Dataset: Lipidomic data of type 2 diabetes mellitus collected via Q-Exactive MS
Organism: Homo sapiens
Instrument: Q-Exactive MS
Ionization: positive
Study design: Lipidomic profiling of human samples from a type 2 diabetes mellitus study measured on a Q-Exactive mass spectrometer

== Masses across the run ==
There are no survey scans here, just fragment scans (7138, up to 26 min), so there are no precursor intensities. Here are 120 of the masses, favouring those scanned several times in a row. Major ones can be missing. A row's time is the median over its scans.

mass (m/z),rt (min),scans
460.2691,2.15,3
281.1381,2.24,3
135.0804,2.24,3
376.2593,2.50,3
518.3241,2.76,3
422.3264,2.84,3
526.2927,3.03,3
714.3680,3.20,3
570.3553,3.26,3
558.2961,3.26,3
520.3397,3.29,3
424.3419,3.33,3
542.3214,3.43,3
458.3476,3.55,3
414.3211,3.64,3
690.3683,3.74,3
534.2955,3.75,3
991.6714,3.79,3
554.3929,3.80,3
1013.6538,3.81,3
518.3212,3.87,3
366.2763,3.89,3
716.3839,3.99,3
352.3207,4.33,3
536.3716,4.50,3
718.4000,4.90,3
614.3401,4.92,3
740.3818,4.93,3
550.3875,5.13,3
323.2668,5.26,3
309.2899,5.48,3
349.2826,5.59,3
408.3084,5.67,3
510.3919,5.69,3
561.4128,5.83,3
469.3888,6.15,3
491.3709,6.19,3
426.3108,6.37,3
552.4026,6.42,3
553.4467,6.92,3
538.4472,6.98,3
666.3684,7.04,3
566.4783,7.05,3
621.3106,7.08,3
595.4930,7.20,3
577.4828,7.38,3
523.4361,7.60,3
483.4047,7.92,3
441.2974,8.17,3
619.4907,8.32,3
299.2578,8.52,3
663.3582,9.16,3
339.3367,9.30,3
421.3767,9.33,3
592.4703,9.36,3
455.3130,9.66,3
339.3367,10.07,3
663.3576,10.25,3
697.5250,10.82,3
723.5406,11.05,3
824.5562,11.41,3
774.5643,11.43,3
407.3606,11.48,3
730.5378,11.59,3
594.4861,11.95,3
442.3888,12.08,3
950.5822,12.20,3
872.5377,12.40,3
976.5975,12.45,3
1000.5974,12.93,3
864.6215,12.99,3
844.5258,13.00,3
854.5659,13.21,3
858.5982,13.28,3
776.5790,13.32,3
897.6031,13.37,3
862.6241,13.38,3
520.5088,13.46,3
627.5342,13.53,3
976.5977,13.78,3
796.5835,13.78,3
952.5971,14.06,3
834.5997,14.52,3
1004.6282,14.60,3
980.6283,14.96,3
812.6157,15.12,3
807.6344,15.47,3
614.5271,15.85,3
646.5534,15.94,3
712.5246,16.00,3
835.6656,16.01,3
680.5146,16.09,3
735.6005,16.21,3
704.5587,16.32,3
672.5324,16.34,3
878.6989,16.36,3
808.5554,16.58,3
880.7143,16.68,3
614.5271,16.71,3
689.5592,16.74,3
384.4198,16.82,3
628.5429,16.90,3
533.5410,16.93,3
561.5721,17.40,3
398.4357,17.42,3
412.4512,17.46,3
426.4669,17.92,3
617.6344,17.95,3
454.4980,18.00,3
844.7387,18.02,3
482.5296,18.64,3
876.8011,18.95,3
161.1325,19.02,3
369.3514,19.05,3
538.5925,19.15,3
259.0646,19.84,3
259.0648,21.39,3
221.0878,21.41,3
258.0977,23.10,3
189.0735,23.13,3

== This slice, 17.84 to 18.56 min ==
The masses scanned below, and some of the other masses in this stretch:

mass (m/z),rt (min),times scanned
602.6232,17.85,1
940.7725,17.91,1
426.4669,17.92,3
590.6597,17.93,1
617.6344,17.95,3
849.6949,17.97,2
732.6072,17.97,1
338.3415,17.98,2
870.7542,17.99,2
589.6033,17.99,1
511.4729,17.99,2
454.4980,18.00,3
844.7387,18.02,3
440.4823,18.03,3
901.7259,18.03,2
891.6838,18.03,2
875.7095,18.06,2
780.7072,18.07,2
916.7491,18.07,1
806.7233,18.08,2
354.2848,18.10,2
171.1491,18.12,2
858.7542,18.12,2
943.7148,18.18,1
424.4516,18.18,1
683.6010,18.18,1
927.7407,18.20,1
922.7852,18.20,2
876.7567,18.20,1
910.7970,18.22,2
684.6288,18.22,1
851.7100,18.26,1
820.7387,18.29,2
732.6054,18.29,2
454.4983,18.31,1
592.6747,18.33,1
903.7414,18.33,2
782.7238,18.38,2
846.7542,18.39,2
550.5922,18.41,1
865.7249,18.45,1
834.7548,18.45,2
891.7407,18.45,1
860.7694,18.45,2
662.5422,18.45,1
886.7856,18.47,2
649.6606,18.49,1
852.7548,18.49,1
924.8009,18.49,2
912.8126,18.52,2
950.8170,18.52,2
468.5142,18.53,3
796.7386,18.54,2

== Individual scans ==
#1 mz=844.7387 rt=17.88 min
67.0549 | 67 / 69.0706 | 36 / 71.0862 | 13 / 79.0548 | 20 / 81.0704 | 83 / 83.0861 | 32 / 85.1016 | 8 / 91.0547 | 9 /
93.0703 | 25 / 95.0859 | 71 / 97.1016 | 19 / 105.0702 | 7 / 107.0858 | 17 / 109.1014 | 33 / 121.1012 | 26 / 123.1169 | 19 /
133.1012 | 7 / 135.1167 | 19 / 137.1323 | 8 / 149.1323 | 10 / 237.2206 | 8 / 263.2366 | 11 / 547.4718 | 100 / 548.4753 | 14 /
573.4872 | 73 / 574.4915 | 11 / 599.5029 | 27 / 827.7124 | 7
Level 3: TG 50:4 | C53H94O6 | [M+NH4]+. Sum composition; the individual chains are not resolved.
Assigned peaks:
- 827.7124: C53H95O6+ loss of NH3
- 149.1323: C11H17+
- 137.1323: C10H17+
- 135.1167: C10H15+
- 133.1012: C10H13+
- 123.1169: C9H15+
- 121.1012: C9H13+
- 109.1014: C8H13+
- 107.0858: C8H11+
- 105.0702: C8H9+
- 97.1016: C7H13+
- 95.0859: C7H11+
- 93.0703: C7H9+
- 91.0547: C7H7+
- 85.1016: C6H13+
- 83.0861: C6H11+
- 81.0704: C6H9+
- 79.0548: C6H7+
- 71.0862: C5H11+
- 69.0706: C5H9+
- 67.0549: C5H7+

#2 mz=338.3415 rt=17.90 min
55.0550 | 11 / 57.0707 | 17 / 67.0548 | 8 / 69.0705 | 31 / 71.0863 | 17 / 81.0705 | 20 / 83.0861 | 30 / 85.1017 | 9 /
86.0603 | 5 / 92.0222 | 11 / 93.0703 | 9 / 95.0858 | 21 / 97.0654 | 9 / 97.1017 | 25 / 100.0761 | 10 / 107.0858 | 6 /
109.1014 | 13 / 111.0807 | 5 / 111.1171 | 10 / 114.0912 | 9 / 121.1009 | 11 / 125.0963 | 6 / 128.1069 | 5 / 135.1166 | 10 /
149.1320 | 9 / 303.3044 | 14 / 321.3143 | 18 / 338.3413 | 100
The ion is C22H44NO+. (p = 1.00). Class: Fatty Acyls. May be an in-source fragment.
Assigned peaks:
- 338.3413: precursor
- 149.1320: C11H17+
- 135.1166: C10H15+
- 128.1069: C7H14NO+
- 125.0963: C8H13O+
- 121.1009: C9H13+
- 114.0912: C6H12NO+
- 111.1171: C8H15+
- 111.0807: C7H11O+
- 109.1014: C8H13+
- 107.0858: C8H11+
- 100.0761: C5H10NO+
- 97.1017: C7H13+
- 97.0654: C6H9O+
- 95.0858: C7H11+
- 93.0703: C7H9+
- 86.0603: C4H8NO+
- 85.1017: C6H13+
- 83.0861: C6H11+
- 81.0705: C6H9+
- 71.0863: C5H11+
- 69.0705: C5H9+
- 67.0548: C5H7+
- 57.0707: C4H9+
- 55.0550: C4H7+

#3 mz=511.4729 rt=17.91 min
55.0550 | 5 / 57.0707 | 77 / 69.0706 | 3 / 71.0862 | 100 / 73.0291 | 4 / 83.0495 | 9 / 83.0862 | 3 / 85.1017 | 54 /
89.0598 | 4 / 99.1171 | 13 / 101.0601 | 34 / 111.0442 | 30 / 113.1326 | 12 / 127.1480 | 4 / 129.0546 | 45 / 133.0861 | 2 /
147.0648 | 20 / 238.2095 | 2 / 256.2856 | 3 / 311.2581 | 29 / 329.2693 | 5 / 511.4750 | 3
The ion is C32H63O4+. (p = 0.99). Class: Fatty Acyls.
Assigned peaks:
- 511.4750: precursor
- 329.2693: C19H37O4+ loss of C13H26
- 311.2581: C19H35O3+
- 147.0648: C6H11O4+
- 129.0546: C6H9O3+
- 113.1326: C8H17+
- 111.0442: C6H7O2+
- 101.0601: C5H9O2+
- 99.1171: C7H15+
- 85.1017: C6H13+
- 83.0495: C5H7O+
- 71.0862: C5H11+
- 57.0707: C4H9+
- 55.0550: C4H7+

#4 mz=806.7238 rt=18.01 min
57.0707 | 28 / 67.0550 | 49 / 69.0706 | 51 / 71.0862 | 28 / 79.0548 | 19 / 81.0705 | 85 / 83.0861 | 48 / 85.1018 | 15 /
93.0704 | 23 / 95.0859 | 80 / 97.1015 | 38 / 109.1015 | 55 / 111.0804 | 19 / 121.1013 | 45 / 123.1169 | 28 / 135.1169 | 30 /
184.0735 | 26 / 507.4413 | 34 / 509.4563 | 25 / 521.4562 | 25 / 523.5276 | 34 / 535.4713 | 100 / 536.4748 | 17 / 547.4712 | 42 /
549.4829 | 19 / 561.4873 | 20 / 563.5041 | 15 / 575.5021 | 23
triacylglycerol; TG 47:2; C50H92O6; [M+NH4]+.
Assigned peaks:
- 563.5041: C36H67O4+
- 509.4563: C32H61O4+
- 507.4413: C32H59O4+
- 135.1169: C10H15+
- 123.1169: C9H15+
- 121.1013: C9H13+
- 111.0804: C7H11O+
- 109.1015: C8H13+
- 97.1015: C7H13+
- 95.0859: C7H11+
- 93.0704: C7H9+
- 85.1018: C6H13+
- 83.0861: C6H11+
- 81.0705: C6H9+
- 79.0548: C6H7+
- 71.0862: C5H11+
- 69.0706: C5H9+
- 67.0550: C5H7+
- 57.0707: C4H9+

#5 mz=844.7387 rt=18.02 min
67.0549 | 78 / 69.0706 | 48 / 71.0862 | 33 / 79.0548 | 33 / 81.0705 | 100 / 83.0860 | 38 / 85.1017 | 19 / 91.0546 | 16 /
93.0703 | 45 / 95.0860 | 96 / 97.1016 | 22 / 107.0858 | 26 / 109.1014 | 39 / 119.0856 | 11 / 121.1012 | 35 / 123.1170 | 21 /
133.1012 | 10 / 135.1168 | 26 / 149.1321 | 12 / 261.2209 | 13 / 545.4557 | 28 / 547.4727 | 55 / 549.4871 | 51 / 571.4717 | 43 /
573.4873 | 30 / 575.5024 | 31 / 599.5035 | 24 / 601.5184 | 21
triacylglycerol; TG 50:4; C53H94O6; [M+NH4]+.
Assigned peaks:
- 599.5035: C39H67O4+
- 547.4727: C35H63O4+
- 149.1321: C11H17+
- 135.1168: C10H15+
- 133.1012: C10H13+
- 123.1170: C9H15+
- 121.1012: C9H13+
- 119.0856: C9H11+
- 109.1014: C8H13+
- 107.0858: C8H11+
- 97.1016: C7H13+
- 95.0860: C7H11+
- 93.0703: C7H9+
- 91.0546: C7H7+
- 85.1017: C6H13+
- 83.0860: C6H11+
- 81.0705: C6H9+
- 79.0548: C6H7+
- 71.0862: C5H11+
- 69.0706: C5H9+
- 67.0549: C5H7+

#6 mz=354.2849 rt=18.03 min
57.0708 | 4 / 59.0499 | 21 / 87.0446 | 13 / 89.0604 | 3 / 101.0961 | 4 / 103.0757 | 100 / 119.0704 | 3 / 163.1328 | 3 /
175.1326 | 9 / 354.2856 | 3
Likely formula C17H36O6 ([M+NH4]+, ion C17H40NO6+). (p = 0.95). Class: Organooxygen compounds.
Assigned peaks:
- 354.2856: precursor
- 175.1326: C9H19O3+
- 103.0757: C5H11O2+
- 87.0446: C4H7O2+
- 59.0499: C3H7O+
Ranked candidates for C17H36O6 [M+NH4]+:
- CCCCOCCOCCOCOCCOCCOCCCC 0.42
- something else 0.58

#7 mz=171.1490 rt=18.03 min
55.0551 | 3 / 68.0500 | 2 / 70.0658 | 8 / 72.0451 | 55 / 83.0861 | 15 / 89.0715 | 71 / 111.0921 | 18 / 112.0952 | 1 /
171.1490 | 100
Likely formula C9H18N2O ([M+H]+, ion C9H19N2O+). (p = 0.92).
Assigned peaks:
- 171.1490: precursor
- 111.0921: C6H11N2+ loss of C3H8O
- 89.0715: C3H9N2O+ loss of C6H10
- 83.0861: C6H11+ loss of C3H8N2O
- 72.0451: C3H6NO+ loss of C6H13N
- 70.0658: C4H8N+ loss of C5H11NO
- 55.0551: C4H7+ loss of C5H12N2O
Ranked candidates for C9H18N2O [M+H]+:
- 3-Cyclohexyl-1,1-dimethylurea, CN(C)C(=O)NC1CCCCC1 0.28
- something else 0.72

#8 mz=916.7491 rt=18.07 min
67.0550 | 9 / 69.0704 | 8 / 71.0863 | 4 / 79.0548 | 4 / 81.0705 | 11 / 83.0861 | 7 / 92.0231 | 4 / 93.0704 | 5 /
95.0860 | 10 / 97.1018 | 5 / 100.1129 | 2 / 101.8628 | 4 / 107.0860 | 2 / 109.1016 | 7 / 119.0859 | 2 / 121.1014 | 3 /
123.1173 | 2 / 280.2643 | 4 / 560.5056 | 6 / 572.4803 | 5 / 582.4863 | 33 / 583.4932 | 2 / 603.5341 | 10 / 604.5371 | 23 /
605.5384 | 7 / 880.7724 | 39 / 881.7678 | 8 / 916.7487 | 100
By mass alone: 121.1014 C9H13+, 109.1016 C8H13+, 97.1018 C7H13+, 95.0860 C7H11+, 93.0704 C7H9+, 83.0861 C6H11+, 81.0705 C6H9+, 79.0548 C6H7+, 69.0704 C5H9+.

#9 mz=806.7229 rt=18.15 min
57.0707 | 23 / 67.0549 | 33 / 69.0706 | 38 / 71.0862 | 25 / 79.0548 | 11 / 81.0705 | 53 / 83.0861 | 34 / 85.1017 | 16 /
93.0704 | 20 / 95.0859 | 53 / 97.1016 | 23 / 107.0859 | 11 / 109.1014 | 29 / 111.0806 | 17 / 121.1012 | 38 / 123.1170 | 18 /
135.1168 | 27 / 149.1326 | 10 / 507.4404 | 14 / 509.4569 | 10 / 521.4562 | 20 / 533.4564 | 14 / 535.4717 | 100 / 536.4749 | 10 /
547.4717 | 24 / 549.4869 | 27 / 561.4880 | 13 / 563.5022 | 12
[M+NH4]+ of TG 47:2, C50H92O6 (rule-based lipid annotation).
Assigned peaks:
- 561.4880: C36H65O4+
- 533.4564: C34H61O4+
- 521.4562: C33H61O4+
- 509.4569: C32H61O4+
- 149.1326: C11H17+
- 135.1168: C10H15+
- 123.1170: C9H15+
- 121.1012: C9H13+
- 111.0806: C7H11O+
- 109.1014: C8H13+
- 107.0859: C8H11+
- 97.1016: C7H13+
- 95.0859: C7H11+
- 93.0704: C7H9+
- 85.1017: C6H13+
- 83.0861: C6H11+
- 81.0705: C6H9+
- 79.0548: C6H7+
- 71.0862: C5H11+
- 69.0706: C5H9+
- 67.0549: C5H7+
- 57.0707: C4H9+

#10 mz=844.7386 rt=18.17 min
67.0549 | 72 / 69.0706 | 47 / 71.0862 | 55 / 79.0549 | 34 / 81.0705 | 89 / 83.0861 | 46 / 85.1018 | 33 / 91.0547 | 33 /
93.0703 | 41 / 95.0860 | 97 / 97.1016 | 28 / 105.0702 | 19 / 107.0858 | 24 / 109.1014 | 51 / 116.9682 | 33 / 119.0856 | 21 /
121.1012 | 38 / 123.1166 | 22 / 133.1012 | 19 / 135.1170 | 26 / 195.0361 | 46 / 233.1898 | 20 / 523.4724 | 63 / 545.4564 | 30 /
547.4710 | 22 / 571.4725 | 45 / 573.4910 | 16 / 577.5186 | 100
triacylglycerol; TG 50:4; C53H94O6; [M+NH4]+.
Assigned peaks:
- 573.4910: C37H65O4+
- 571.4725: C37H63O4+
- 545.4564: C35H61O4+
- 523.4724: C33H63O4+
- 233.1898: C16H25O+
- 135.1170: C10H15+
- 133.1012: C10H13+
- 123.1166: C9H15+
- 121.1012: C9H13+
- 119.0856: C9H11+
- 109.1014: C8H13+
- 107.0858: C8H11+
- 105.0702: C8H9+
- 97.1016: C7H13+
- 95.0860: C7H11+
- 93.0703: C7H9+
- 91.0547: C7H7+
- 85.1018: C6H13+
- 83.0861: C6H11+
- 81.0705: C6H9+
- 79.0549: C6H7+
- 71.0862: C5H11+
- 69.0706: C5H9+
- 67.0549: C5H7+

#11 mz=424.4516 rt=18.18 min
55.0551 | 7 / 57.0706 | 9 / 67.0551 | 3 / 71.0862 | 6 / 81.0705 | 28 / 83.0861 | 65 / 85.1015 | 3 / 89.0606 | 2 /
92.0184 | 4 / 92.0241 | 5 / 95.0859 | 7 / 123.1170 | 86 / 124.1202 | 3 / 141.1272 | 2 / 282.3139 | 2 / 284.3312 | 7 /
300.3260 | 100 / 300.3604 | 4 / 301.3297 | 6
The ion is C28H58NO+. (p = 0.98).
Assigned peaks:
- 300.3260: C19H42NO+ loss of C9H16
- 284.3312: C19H42N+ loss of C9H16O
- 123.1170: C9H15+
- 95.0859: C7H11+
- 83.0861: C6H11+
- 81.0705: C6H9+
- 71.0862: C5H11+
- 57.0706: C4H9+
- 55.0551: C4H7+

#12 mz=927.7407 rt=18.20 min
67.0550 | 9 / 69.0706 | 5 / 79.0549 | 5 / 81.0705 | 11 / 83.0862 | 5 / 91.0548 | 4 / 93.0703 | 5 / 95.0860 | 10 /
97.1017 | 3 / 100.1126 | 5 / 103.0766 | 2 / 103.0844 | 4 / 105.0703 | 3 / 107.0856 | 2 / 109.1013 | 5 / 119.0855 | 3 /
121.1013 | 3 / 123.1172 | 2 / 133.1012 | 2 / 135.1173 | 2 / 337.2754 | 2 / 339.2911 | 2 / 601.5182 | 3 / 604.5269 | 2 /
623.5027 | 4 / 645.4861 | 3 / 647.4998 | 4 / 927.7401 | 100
Likely formula C59H100O6 ([M+Na]+, ion C59H100NaO6+). (p = 0.95). Class: Glycerolipids.
Assigned peaks:
- 927.7401: precursor
- 645.4861: C41H66NaO4+
- 623.5027: C39H68NaO4+
- 601.5182: C37H70NaO4+
- 339.2911: C21H39O3+
- 337.2754: C21H37O3+
- 135.1173: C10H15+
- 133.1012: C10H13+
- 123.1172: C9H15+
- 121.1013: C9H13+
- 119.0855: C9H11+
- 109.1013: C8H13+
- 107.0856: C8H11+
- 105.0703: C8H9+
- 103.0766: C5H11O2+
- 97.1017: C7H13+
- 95.0860: C7H11+
- 93.0703: C7H9+
- 91.0548: C7H7+
- 83.0862: C6H11+
- 81.0705: C6H9+
- 79.0549: C6H7+
- 69.0706: C5H9+
- 67.0550: C5H7+

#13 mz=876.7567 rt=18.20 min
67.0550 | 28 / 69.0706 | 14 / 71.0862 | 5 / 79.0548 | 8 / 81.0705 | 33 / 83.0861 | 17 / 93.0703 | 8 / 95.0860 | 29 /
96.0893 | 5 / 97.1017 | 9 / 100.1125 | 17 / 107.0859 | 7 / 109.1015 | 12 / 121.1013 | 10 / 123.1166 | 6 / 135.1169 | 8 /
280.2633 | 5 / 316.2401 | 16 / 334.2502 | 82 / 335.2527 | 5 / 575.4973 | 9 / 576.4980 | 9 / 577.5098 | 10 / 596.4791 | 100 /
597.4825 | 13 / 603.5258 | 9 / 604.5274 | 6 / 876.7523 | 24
By mass alone: 135.1169 C10H15+, 121.1013 C9H13+, 109.1015 C8H13+, 107.0859 C8H11+, 100.1125 C6H14N+, 97.1017 C7H13+, 95.0860 C7H11+, 93.0703 C7H9+, 83.0861 C6H11+, 81.0705 C6H9+, 79.0548 C6H7+, 69.0706 C5H9+, 67.0550 C5H7+.

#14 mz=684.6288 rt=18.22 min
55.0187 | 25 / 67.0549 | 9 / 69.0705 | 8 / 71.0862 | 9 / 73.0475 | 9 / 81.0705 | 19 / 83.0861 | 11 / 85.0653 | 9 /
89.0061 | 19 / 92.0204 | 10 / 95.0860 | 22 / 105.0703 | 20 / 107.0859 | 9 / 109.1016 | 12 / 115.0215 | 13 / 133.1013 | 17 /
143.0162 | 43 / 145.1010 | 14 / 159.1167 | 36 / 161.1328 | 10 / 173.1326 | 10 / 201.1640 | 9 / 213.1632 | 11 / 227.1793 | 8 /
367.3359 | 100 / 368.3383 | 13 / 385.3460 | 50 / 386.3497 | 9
Likely formula C45H78O3 ([M+NH4]+, ion C45H82NO3+). (p = 0.97). Class: Steroids and steroid derivatives.
Assigned peaks:
- 367.3359: C27H43+
- 227.1793: C17H23+
- 201.1640: C15H21+
- 173.1326: C13H17+
- 161.1328: C12H17+
- 159.1167: C12H15+
- 145.1010: C11H13+
- 133.1013: C10H13+
- 109.1016: C8H13+
- 107.0859: C8H11+
- 105.0703: C8H9+
- 95.0860: C7H11+
- 85.0653: C5H9O+
- 83.0861: C6H11+
- 81.0705: C6H9+
- 71.0862: C5H11+
- 69.0705: C5H9+
- 67.0549: C5H7+
- 55.0187: C3H3O+
Ranked candidates for C45H78O3 [M+NH4]+:
- CCCCCCCCC=CCCCCCCCC(=O)OC1C=C2CC(O)CCC2(C)C2CCC3(C)C(C(C)CCCC(C)C)CCC3C12 0.05
- CCCCCCCCC=CCCCCCCCC(=O)OC1CC(O)CC2=CCC3C4CCC(C(C)CCCC(C)C)C4(C)CCC3C21C 0.04
- CCCCCCCCC=CCCCCCCCC(=O)OC1CCC2(C)C(=CC(O)C3C2CCC2(C)C(C(C)CCCC(C)C)CCC32)C1 0.04
- something else 0.87

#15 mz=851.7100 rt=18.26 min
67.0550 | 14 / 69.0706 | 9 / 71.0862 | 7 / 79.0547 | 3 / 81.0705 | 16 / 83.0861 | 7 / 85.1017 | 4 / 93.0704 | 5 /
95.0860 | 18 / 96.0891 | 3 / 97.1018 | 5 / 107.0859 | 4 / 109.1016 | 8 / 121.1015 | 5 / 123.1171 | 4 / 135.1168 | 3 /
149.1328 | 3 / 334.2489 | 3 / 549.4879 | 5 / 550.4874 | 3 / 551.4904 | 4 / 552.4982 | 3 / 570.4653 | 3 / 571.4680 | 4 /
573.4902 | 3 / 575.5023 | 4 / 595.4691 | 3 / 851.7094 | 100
Likely formula C53H96O6 ([M+Na]+, ion C53H96NaO6+). (p = 0.92). Class: Glycerolipids.
Assigned peaks:
- 851.7094: precursor
- 575.5023: C35H68NaO4+
- 573.4902: C37H65O4+
- 149.1328: C11H17+
- 135.1168: C10H15+
- 123.1171: C9H15+
- 121.1015: C9H13+
- 109.1016: C8H13+
- 107.0859: C8H11+
- 97.1018: C7H13+
- 95.0860: C7H11+
- 93.0704: C7H9+
- 85.1017: C6H13+
- 83.0861: C6H11+
- 81.0705: C6H9+
- 79.0547: C6H7+
- 71.0862: C5H11+
- 69.0706: C5H9+
- 67.0550: C5H7+

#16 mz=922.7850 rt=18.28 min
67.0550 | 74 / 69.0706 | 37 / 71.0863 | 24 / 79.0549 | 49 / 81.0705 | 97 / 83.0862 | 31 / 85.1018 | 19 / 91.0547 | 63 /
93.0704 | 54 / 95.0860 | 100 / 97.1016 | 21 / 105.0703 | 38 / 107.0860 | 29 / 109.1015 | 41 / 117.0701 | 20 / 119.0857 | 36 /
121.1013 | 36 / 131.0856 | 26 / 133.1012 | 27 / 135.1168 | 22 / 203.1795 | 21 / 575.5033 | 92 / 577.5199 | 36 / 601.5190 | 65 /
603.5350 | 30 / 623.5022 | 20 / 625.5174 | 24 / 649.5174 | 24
Elutes with scan 12, and the two masses fit one molecule, C59H100O6, as [M+Na]+ there and [M+NH4]+ here. [M+NH4]+ of TG 56:7, C59H100O6 (rule-based lipid annotation).
Assigned peaks:
- 603.5350: C39H71O4+
- 601.5190: C39H69O4+
- 577.5199: C37H69O4+
- 575.5033: C37H67O4+
- 203.1795: C15H23+
- 135.1168: C10H15+
- 133.1012: C10H13+
- 131.0856: C10H11+
- 121.1013: C9H13+
- 119.0857: C9H11+
- 117.0701: C9H9+
- 109.1015: C8H13+
- 107.0860: C8H11+
- 105.0703: C8H9+
- 97.1016: C7H13+
- 95.0860: C7H11+
- 93.0704: C7H9+
- 91.0547: C7H7+
- 85.1018: C6H13+
- 83.0862: C6H11+
- 81.0705: C6H9+
- 79.0549: C6H7+
- 71.0863: C5H11+
- 69.0706: C5H9+
- 67.0550: C5H7+

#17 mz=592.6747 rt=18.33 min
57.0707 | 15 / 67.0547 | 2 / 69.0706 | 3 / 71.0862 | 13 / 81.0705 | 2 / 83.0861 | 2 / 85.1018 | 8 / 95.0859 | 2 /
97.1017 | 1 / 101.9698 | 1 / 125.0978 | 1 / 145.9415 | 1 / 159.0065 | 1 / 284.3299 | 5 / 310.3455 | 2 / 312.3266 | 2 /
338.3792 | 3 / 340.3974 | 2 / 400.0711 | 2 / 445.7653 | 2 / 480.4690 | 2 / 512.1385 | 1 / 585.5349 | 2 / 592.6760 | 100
Likely formula C41H85N ([M+H]+, ion C41H86N+). (p = 0.79).
Assigned peaks:
- 592.6760: precursor
- 338.3792: C23H48N+
- 97.1017: C7H13+
- 85.1018: C6H13+
- 83.0861: C6H11+
- 71.0862: C5H11+
- 69.0706: C5H9+
- 57.0707: C4H9+
Ranked candidates:
- N-methyl-N-octadecyldocosan-1-amine, CCCCCCCCCCCCCCCCCCCCCCN(C)CCCCCCCCCCCCCCCCCC as [M+H]+ 0.24
- docosyl-heptadecyl-dimethylazanium, CCCCCCCCCCCCCCCCCCCCCC[N+](C)(C)CCCCCCCCCCCCCCCCC as [M]+ 0.04
- something else 0.72

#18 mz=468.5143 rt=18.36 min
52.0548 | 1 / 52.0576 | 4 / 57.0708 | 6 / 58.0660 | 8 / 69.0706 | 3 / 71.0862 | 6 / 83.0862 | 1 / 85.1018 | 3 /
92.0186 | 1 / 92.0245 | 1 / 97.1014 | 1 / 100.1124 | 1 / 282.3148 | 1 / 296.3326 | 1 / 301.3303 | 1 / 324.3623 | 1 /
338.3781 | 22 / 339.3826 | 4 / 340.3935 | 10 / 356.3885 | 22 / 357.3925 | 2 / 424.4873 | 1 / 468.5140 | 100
Likely formula C31H66NO ([M]+, ion C31H66NO+). (p = 0.90).
Assigned peaks:
- 468.5140: precursor
- 356.3885: C23H50NO+ loss of C8H16
- 338.3781: C23H48N+ loss of C8H18O
- 85.1018: C6H13+
- 71.0862: C5H11+
- 69.0706: C5H9+
- 58.0660: C3H8N+
- 57.0708: C4H9+

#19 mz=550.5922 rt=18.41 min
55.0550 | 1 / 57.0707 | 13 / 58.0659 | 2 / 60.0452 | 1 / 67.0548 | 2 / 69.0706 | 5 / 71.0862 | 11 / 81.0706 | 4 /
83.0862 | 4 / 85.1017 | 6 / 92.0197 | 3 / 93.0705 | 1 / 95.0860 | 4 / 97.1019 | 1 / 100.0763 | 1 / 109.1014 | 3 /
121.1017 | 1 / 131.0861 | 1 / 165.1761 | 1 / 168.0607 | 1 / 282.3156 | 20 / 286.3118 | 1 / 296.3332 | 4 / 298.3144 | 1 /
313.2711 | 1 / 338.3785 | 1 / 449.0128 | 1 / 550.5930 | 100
The ion is C37H76NO+. (p = 0.92).
Assigned peaks:
- 550.5930: precursor
- 338.3785: C23H48N+
- 286.3118: C18H40NO+
- 282.3156: C19H40N+
- 121.1017: C9H13+
- 109.1014: C8H13+
- 100.0763: C5H10NO+
- 97.1019: C7H13+
- 95.0860: C7H11+
- 93.0705: C7H9+
- 85.1017: C6H13+
- 83.0862: C6H11+
- 81.0706: C6H9+
- 71.0862: C5H11+
- 69.0706: C5H9+
- 67.0548: C5H7+
- 60.0452: C2H6NO+
- 58.0659: C3H8N+
- 57.0707: C4H9+
- 55.0550: C4H7+

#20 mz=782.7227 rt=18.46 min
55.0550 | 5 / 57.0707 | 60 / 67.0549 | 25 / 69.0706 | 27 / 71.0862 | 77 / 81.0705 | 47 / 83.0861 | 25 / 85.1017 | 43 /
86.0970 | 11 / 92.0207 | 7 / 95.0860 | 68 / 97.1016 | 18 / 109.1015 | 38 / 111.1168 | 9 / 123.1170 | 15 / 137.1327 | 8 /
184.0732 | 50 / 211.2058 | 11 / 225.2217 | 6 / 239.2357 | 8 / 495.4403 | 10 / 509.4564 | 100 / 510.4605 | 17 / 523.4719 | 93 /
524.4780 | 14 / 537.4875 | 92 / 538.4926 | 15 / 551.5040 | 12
Formula only (level 4): ion C48H96NO6+; adduct uncertain.
Assigned peaks:
- 551.5040: C35H67O4+
- 537.4875: C34H65O4+
- 523.4719: C33H63O4+
- 509.4564: C32H61O4+
- 225.2217: C15H29O+
- 211.2058: C14H27O+
- 137.1327: C10H17+
- 123.1170: C9H15+
- 111.1168: C8H15+
- 109.1015: C8H13+
- 97.1016: C7H13+
- 95.0860: C7H11+
- 86.0970: C5H12N+
- 85.1017: C6H13+
- 83.0861: C6H11+
- 81.0705: C6H9+
- 71.0862: C5H11+
- 69.0706: C5H9+
- 67.0549: C5H7+
- 57.0707: C4H9+
- 55.0550: C4H7+

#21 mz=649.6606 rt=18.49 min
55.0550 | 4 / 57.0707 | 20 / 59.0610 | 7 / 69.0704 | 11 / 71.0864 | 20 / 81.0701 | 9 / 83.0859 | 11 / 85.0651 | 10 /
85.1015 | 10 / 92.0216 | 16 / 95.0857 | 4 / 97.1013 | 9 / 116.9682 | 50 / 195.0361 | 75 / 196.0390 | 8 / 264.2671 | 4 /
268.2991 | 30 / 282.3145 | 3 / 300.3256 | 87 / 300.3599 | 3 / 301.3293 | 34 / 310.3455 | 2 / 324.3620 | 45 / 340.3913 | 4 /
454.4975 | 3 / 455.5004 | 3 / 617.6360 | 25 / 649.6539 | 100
Mass differences fit CH4O to 617.6360. By mass alone: 97.1013 C7H13+, 85.1015 C6H13+, 85.0651 C5H9O+, 83.0859 C6H11+, 81.0701 C6H9+, 69.0704 C5H9+, 59.0610 C2H7N2+.

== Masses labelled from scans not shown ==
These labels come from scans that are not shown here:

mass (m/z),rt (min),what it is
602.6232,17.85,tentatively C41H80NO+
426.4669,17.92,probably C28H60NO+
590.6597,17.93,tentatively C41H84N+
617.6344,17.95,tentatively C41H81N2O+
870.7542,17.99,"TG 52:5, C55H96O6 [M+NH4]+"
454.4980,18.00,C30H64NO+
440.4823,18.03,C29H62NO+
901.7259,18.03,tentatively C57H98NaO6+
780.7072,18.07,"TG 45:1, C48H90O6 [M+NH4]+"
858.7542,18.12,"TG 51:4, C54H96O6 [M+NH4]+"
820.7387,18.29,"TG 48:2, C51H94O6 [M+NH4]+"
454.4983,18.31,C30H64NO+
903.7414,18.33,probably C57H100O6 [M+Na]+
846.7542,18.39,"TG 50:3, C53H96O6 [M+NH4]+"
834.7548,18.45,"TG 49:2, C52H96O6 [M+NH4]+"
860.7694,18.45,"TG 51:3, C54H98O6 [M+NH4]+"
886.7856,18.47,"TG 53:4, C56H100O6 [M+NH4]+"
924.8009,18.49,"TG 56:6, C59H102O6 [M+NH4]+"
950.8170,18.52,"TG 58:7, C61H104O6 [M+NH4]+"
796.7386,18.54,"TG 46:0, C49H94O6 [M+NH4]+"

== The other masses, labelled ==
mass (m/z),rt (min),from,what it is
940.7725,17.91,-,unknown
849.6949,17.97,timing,probably [M+Na]+ of the molecule that gives 844.7387 (TG 50:4)
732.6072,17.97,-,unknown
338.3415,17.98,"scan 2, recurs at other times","C22H44NO+ (perhaps background, or a peak's tail)"
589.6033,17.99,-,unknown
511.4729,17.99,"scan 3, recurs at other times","C32H63O4+ (perhaps background, or a peak's tail)"
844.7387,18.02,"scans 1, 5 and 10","TG 50:4, C53H94O6 [M+NH4]+"
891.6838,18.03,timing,probably [M+K]+ of the molecule that gives 870.7542 (TG 52:5)
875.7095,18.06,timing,probably [M+Na]+ of the molecule that gives 870.7542 (TG 52:5)
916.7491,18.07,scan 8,unknown
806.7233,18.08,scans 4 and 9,"TG 47:2, C50H92O6 [M+NH4]+"
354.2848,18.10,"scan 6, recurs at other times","probably C17H36O6 [M+NH4]+ (perhaps background, or a peak's tail)"
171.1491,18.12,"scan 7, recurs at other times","probably C9H18N2O [M+H]+ (perhaps background, or a peak's tail)"
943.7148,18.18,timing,probably [M+K]+ of the molecule that gives 922.7852 (TG 56:7)
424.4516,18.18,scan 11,C28H58NO+
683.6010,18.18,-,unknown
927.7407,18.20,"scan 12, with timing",probably [M+Na]+ of the molecule that gives 922.7852 (TG 56:7)
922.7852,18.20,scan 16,"TG 56:7, C59H100O6 [M+NH4]+"
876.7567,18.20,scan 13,unknown
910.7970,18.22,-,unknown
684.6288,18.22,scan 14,probably C45H78O3 [M+NH4]+
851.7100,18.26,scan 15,probably C53H96O6 [M+Na]+
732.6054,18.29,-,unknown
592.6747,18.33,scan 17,probably C41H85N [M+H]+
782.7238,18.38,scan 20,C48H96NO6+
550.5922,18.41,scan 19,C37H76NO+
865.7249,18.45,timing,probably [M+Na]+ of the molecule that gives 860.7694 (TG 51:3)
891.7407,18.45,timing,probably [M+Na]+ of the molecule that gives 886.7856 (TG 53:4)
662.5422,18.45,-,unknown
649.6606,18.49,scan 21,unknown
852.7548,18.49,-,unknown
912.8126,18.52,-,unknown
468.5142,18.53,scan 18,probably C31H66NO [M]+

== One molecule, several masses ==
- At 17.99 min, 3 masses probably come from one molecule, TG 52:5 (C55H96O6): 870.7542 [M+NH4]+, 875.7095 [M+Na]+ and 891.6838 [M+K]+.
- At 18.02 min, 2 masses probably come from one molecule, TG 50:4 (C53H94O6): 844.7387 [M+NH4]+ and 849.6949 [M+Na]+.
- At 18.20 min, 3 masses probably come from one molecule, TG 56:7 (C59H100O6): 922.7852 [M+NH4]+, 927.7407 [M+Na]+ and 943.7148 [M+K]+.
- At 18.45 min, 2 masses probably come from one molecule, TG 51:3 (C54H98O6): 860.7694 [M+NH4]+ and 865.7249 [M+Na]+.
- At 18.47 min, 2 masses probably come from one molecule, TG 53:4 (C56H100O6): 886.7856 [M+NH4]+ and 891.7407 [M+Na]+.